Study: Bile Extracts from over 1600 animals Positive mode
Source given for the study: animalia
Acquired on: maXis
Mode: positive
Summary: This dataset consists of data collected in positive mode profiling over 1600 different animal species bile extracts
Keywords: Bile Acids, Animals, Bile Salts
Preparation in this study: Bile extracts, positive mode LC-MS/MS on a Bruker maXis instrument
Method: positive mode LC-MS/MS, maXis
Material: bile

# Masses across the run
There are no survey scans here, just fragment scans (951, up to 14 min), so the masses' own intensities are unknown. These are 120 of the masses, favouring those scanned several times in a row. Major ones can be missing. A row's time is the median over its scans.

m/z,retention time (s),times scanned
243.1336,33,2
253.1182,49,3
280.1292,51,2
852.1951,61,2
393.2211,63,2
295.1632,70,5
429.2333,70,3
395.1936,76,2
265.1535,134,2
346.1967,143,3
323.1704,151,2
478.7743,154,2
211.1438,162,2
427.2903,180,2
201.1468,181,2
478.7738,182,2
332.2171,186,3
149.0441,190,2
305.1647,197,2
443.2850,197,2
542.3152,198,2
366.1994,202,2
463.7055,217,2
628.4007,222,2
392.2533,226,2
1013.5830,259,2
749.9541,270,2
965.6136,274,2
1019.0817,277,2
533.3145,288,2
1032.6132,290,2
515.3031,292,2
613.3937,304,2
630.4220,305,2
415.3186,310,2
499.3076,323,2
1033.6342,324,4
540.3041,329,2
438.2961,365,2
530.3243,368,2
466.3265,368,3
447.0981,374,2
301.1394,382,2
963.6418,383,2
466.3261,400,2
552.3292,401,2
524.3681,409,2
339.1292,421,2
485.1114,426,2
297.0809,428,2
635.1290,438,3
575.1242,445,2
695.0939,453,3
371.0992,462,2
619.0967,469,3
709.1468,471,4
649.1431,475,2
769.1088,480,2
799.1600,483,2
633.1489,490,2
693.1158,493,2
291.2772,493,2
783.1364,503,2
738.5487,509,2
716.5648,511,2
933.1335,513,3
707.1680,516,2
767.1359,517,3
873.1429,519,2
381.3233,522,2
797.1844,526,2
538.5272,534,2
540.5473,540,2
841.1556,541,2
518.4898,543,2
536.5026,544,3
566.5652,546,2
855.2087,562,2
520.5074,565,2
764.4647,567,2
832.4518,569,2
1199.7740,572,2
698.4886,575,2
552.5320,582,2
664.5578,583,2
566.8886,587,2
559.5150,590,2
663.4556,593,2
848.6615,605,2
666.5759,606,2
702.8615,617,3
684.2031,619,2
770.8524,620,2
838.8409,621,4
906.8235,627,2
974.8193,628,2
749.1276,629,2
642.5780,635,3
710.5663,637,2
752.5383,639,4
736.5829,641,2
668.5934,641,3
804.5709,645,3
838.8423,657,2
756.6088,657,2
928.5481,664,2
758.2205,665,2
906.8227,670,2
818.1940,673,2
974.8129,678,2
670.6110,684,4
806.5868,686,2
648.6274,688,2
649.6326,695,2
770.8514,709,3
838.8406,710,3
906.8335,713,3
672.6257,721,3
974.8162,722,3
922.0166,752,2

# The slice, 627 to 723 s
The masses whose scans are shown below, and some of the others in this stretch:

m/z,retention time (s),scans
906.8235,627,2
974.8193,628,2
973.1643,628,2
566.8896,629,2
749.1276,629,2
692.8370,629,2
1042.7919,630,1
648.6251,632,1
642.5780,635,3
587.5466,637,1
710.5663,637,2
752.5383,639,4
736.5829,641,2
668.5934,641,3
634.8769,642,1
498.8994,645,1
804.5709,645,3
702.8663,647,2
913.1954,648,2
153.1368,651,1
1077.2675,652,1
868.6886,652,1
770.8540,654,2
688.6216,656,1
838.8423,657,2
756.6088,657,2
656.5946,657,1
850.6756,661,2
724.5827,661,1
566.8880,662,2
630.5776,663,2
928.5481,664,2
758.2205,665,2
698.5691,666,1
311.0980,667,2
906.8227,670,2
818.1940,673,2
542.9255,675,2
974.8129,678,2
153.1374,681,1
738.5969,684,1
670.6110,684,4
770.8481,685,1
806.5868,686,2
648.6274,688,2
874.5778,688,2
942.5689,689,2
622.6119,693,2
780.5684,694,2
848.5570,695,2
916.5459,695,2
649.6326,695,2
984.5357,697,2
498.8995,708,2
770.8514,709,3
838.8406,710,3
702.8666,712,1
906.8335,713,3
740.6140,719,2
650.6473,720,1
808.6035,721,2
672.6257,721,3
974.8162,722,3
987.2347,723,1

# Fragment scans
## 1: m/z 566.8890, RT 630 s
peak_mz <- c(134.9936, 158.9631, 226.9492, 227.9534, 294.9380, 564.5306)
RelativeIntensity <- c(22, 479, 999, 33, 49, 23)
Likely salt cluster ion. Confidence 0.80.

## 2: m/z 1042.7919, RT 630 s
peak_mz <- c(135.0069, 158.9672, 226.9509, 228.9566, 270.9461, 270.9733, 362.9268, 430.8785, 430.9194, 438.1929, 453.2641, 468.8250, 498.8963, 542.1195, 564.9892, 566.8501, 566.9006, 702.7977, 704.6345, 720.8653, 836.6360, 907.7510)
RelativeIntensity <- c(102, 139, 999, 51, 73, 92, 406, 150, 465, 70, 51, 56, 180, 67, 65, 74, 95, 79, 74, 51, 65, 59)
Tentative composition C64H109NNaO8+. This ion alone may not settle the call. Some main peaks are unassigned, so the spectrum may be mixed.

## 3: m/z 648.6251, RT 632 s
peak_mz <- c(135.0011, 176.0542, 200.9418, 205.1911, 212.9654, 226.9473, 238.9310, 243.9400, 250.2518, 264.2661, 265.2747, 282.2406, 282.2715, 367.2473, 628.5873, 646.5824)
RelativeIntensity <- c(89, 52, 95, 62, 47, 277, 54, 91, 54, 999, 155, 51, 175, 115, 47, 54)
Lipid Cer 42:2;O2 (C42H81NO3, [M+H]+); chains and positions are not fixed. Confidence 0.93.
Fragment ions:
  250.2518 C17H32N+
  264.2661 C18H34N+
  282.2406 C17H32NO2+

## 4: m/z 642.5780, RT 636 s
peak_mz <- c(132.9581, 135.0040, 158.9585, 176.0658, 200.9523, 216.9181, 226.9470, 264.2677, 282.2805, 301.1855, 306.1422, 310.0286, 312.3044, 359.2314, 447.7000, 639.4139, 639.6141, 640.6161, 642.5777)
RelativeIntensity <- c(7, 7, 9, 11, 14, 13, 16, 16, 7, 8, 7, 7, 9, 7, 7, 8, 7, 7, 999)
Tentative composition C42H76NO3+. A better scan would help confirm this.

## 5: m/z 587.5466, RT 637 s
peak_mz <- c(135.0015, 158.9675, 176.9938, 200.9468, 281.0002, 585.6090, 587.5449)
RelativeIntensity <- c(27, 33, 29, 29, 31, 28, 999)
Likely inorganic or metal-containing ion. A better scan would help confirm this. Confidence 0.78.

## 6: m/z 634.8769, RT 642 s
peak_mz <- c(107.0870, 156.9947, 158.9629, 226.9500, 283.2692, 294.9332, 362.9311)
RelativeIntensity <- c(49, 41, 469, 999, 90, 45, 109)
Likely salt cluster ion. Confidence 0.80.

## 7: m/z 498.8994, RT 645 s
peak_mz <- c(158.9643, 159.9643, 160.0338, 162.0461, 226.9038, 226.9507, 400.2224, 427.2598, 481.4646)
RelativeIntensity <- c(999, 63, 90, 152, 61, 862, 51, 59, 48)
Likely salt cluster ion. A better scan would help confirm this. Confidence 0.78.

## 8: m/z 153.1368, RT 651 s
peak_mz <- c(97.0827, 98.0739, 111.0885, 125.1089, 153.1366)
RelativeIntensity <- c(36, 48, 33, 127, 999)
Tentative composition C9H17N2+. A better scan would help confirm this.

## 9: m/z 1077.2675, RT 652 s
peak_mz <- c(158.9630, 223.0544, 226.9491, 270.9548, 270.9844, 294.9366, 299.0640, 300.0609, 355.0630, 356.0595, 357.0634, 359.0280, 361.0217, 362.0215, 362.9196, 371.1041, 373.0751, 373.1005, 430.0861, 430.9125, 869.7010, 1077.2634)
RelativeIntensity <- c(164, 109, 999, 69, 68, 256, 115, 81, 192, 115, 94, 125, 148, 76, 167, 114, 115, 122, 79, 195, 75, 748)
Likely siloxane background ion. A better scan would help confirm this. Confidence 0.93.

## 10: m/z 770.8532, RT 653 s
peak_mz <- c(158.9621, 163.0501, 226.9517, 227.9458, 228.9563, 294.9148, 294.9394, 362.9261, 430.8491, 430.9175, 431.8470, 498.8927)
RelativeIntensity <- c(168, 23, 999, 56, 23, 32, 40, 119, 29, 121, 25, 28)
Likely salt cluster ion. A better scan would help confirm this. Confidence 0.88.

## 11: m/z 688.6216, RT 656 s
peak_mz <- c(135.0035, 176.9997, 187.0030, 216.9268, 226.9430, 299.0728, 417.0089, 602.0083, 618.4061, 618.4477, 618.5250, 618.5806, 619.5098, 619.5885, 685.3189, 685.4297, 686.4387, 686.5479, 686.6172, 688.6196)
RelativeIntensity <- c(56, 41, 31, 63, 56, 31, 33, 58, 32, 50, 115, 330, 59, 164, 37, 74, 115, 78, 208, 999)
The ion is C42H83NNaO4+. This ion alone may not settle the call.

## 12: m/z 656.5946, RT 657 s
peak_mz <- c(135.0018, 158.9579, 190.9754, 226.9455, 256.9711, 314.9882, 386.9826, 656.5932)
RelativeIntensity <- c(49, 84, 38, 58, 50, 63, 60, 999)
The ion is C41H79NNaO3+. This ion alone may not settle the call.

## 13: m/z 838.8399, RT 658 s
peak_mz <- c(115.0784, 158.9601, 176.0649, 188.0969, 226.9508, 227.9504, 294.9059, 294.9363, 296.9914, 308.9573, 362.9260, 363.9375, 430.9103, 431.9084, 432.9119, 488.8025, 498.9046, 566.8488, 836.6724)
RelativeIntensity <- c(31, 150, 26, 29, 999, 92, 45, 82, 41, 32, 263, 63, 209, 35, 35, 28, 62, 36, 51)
Likely salt cluster ion. Confidence 0.89.

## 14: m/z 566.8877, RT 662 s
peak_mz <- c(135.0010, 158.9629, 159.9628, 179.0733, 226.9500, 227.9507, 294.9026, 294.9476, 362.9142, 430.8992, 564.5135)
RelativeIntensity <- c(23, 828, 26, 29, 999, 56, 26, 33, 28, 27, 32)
Likely salt cluster ion. Confidence 0.80.

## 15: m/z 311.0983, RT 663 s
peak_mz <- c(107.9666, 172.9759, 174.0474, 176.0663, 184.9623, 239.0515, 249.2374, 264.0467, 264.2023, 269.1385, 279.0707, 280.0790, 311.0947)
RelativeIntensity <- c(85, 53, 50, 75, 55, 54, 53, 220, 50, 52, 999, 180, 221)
Tentatively COC(=O)c1cccnc1Nc1cccc(C(F)(F)F)c1C (C15H13F3N2O2, [M+H]+). Confidence 0.51.
Candidates for C15H13F3N2O2 [M+H]+, with the chance of each:
  COC(=O)c1cccnc1Nc1cccc(C(F)(F)F)c1C, p=51%
  none of these, p=49%
Fragment ions:
  176.0663 C8H9F3N+ loss of C7H5NO2
  279.0707 C14H10F3N2O+ loss of CH4O

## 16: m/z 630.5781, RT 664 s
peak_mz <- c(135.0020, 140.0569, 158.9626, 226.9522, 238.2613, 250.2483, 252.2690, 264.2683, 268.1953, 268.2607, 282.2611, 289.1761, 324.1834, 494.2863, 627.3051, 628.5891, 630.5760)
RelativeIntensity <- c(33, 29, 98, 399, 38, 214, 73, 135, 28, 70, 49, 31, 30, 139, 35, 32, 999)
Tentative composition C39H77NNaO3+.

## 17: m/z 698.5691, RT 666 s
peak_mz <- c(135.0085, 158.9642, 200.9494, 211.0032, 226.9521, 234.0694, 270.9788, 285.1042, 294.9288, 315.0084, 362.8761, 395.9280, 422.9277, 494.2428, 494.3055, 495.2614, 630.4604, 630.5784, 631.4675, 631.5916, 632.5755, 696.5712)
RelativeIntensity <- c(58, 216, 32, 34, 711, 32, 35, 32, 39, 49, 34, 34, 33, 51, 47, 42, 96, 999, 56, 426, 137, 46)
Likely inorganic or metal-containing ion. A better scan would help confirm this. Confidence 0.78.

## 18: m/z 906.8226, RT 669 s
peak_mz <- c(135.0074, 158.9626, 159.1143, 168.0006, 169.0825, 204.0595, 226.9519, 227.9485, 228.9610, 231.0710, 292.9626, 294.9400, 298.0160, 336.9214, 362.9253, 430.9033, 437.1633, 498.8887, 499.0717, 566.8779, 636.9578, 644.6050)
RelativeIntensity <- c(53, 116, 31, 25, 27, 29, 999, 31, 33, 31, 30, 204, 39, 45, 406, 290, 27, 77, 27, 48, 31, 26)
Likely salt cluster ion. A better scan would help confirm this. Confidence 0.88.

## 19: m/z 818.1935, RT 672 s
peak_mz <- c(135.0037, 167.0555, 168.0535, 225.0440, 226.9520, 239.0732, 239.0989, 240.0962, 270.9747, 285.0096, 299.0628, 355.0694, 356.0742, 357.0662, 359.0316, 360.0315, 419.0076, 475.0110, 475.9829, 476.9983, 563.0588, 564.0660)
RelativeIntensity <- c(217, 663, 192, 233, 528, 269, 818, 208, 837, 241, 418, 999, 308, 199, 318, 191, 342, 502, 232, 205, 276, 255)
Likely siloxane background ion. A better scan would help confirm this. Confidence 0.93.

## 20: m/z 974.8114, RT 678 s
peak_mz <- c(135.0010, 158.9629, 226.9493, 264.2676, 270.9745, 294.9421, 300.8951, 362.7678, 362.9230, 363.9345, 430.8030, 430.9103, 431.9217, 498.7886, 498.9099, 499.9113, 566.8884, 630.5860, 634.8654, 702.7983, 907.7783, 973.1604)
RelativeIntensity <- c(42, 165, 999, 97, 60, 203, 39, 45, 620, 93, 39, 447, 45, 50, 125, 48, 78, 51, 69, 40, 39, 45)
Likely salt cluster ion. Confidence 0.65.

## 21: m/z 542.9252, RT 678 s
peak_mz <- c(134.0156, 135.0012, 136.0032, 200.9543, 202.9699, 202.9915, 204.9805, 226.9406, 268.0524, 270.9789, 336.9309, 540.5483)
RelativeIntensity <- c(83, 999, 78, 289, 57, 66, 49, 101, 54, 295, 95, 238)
Likely inorganic or metal-containing ion. A better scan would help confirm this. Confidence 0.78.

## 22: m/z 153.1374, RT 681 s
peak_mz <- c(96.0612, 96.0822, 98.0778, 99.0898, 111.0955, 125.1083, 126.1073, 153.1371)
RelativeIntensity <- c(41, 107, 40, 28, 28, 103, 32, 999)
The ion is C9H17N2+. A better scan would help confirm this.

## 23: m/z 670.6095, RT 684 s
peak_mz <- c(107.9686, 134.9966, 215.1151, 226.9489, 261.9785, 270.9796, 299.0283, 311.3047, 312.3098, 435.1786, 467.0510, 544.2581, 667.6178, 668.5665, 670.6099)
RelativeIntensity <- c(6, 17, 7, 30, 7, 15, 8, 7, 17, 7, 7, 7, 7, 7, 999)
Likely inorganic or metal-containing ion. A better scan would help confirm this. Confidence 0.78.

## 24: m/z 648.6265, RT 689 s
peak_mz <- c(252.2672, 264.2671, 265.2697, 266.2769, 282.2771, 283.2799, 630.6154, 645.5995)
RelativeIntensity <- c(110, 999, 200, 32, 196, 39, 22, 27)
Lipid: Cer 18:1;O2/24:1 (C42H81NO3, [M+H]+).
Fragment ions:
  252.2672 C17H34N+
  264.2671 C18H34N+
  282.2771 C18H36NO+

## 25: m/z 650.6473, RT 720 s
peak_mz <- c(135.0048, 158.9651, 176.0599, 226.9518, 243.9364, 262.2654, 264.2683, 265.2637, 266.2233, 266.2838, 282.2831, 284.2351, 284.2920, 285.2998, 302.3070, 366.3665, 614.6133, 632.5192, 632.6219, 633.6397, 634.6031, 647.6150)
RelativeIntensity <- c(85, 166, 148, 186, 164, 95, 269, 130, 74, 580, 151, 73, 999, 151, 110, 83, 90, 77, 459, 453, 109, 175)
Probably Cer 42:1;O2, C42H83NO3, as [M+H]+. Confidence 0.76.
Fragment ions:
  264.2683 C18H34N+
  266.2838 C18H36N+
  284.2920 C18H38NO+

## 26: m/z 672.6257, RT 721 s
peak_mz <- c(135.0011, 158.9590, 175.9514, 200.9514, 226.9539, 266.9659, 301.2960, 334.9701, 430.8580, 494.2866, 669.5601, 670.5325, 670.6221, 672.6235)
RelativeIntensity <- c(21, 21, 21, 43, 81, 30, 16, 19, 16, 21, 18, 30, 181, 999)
Elutes with scan 25, and together they fit one molecule, C42H83NO3, as [M+H]+ there and [M+Na]+ here. So this ion is probably C42H83NNaO3+.

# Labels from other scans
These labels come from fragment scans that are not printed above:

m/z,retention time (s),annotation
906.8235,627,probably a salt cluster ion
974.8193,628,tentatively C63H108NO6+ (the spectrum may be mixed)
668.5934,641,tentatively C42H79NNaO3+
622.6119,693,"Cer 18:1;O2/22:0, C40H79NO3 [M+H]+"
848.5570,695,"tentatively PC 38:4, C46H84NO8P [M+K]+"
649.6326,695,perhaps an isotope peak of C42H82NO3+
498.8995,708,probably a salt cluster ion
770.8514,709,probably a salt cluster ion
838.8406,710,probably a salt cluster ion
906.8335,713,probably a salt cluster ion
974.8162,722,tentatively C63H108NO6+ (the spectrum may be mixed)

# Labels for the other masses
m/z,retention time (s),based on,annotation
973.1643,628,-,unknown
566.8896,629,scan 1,probably a salt cluster ion
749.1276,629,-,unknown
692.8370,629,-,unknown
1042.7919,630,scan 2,tentatively C64H109NNaO8+ (the spectrum may be mixed)
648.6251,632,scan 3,"Cer 42:2;O2, C42H81NO3 [M+H]+"
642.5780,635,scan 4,tentatively C42H76NO3+
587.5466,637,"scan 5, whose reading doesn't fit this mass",unknown
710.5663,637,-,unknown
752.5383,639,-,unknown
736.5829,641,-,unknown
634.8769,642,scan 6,probably a salt cluster ion
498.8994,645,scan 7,probably a salt cluster ion
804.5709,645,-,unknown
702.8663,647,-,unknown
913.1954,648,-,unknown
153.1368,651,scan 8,tentatively C9H17N2+
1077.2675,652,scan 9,probably a siloxane background ion
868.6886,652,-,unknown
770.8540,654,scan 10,probably a salt cluster ion
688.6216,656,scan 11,probably C42H83NNaO4+
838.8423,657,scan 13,probably a salt cluster ion
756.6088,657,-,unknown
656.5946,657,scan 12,probably C41H79NNaO3+
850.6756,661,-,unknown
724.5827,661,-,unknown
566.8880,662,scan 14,probably a salt cluster ion
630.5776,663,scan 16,tentatively C39H77NNaO3+
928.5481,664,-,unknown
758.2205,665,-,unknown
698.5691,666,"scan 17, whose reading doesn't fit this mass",unknown
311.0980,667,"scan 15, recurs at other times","tentatively COC(=O)c1cccnc1Nc1cccc(C(F)(F)F)c1C, C15H13F3N2O2 [M+H]+ (perhaps background, or a peak's tail)"
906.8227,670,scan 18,probably a salt cluster ion
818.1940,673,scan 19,probably a siloxane background ion
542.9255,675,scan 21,probably an inorganic or metal-containing ion
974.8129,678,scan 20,probably a salt cluster ion
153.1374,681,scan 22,probably C9H17N2+
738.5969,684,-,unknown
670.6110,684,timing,probably [M+Na]+ of the molecule that gives 648.6274 (Cer 18:1;O2/24:1)
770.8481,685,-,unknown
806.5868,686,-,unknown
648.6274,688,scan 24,"Cer 18:1;O2/24:1, C42H81NO3 [M+H]+"
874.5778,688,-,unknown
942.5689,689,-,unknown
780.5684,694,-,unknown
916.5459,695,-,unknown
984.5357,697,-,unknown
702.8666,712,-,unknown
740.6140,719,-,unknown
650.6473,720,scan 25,"likely Cer 42:1;O2, C42H83NO3 [M+H]+"
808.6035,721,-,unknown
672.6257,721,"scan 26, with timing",probably [M+Na]+ of the molecule that gives 650.6473 (likely Cer 42:1;O2)
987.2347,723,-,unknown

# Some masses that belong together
- At 688 s, 2 masses probably come from one molecule, Cer 18:1;O2/24:1 (C42H81NO3): 648.6274 [M+H]+ and 670.6110 [M+Na]+.
- At 720 s, 2 masses probably come from one molecule, likely Cer 42:1;O2 (C42H83NO3): 650.6473 [M+H]+ and 672.6257 [M+Na]+.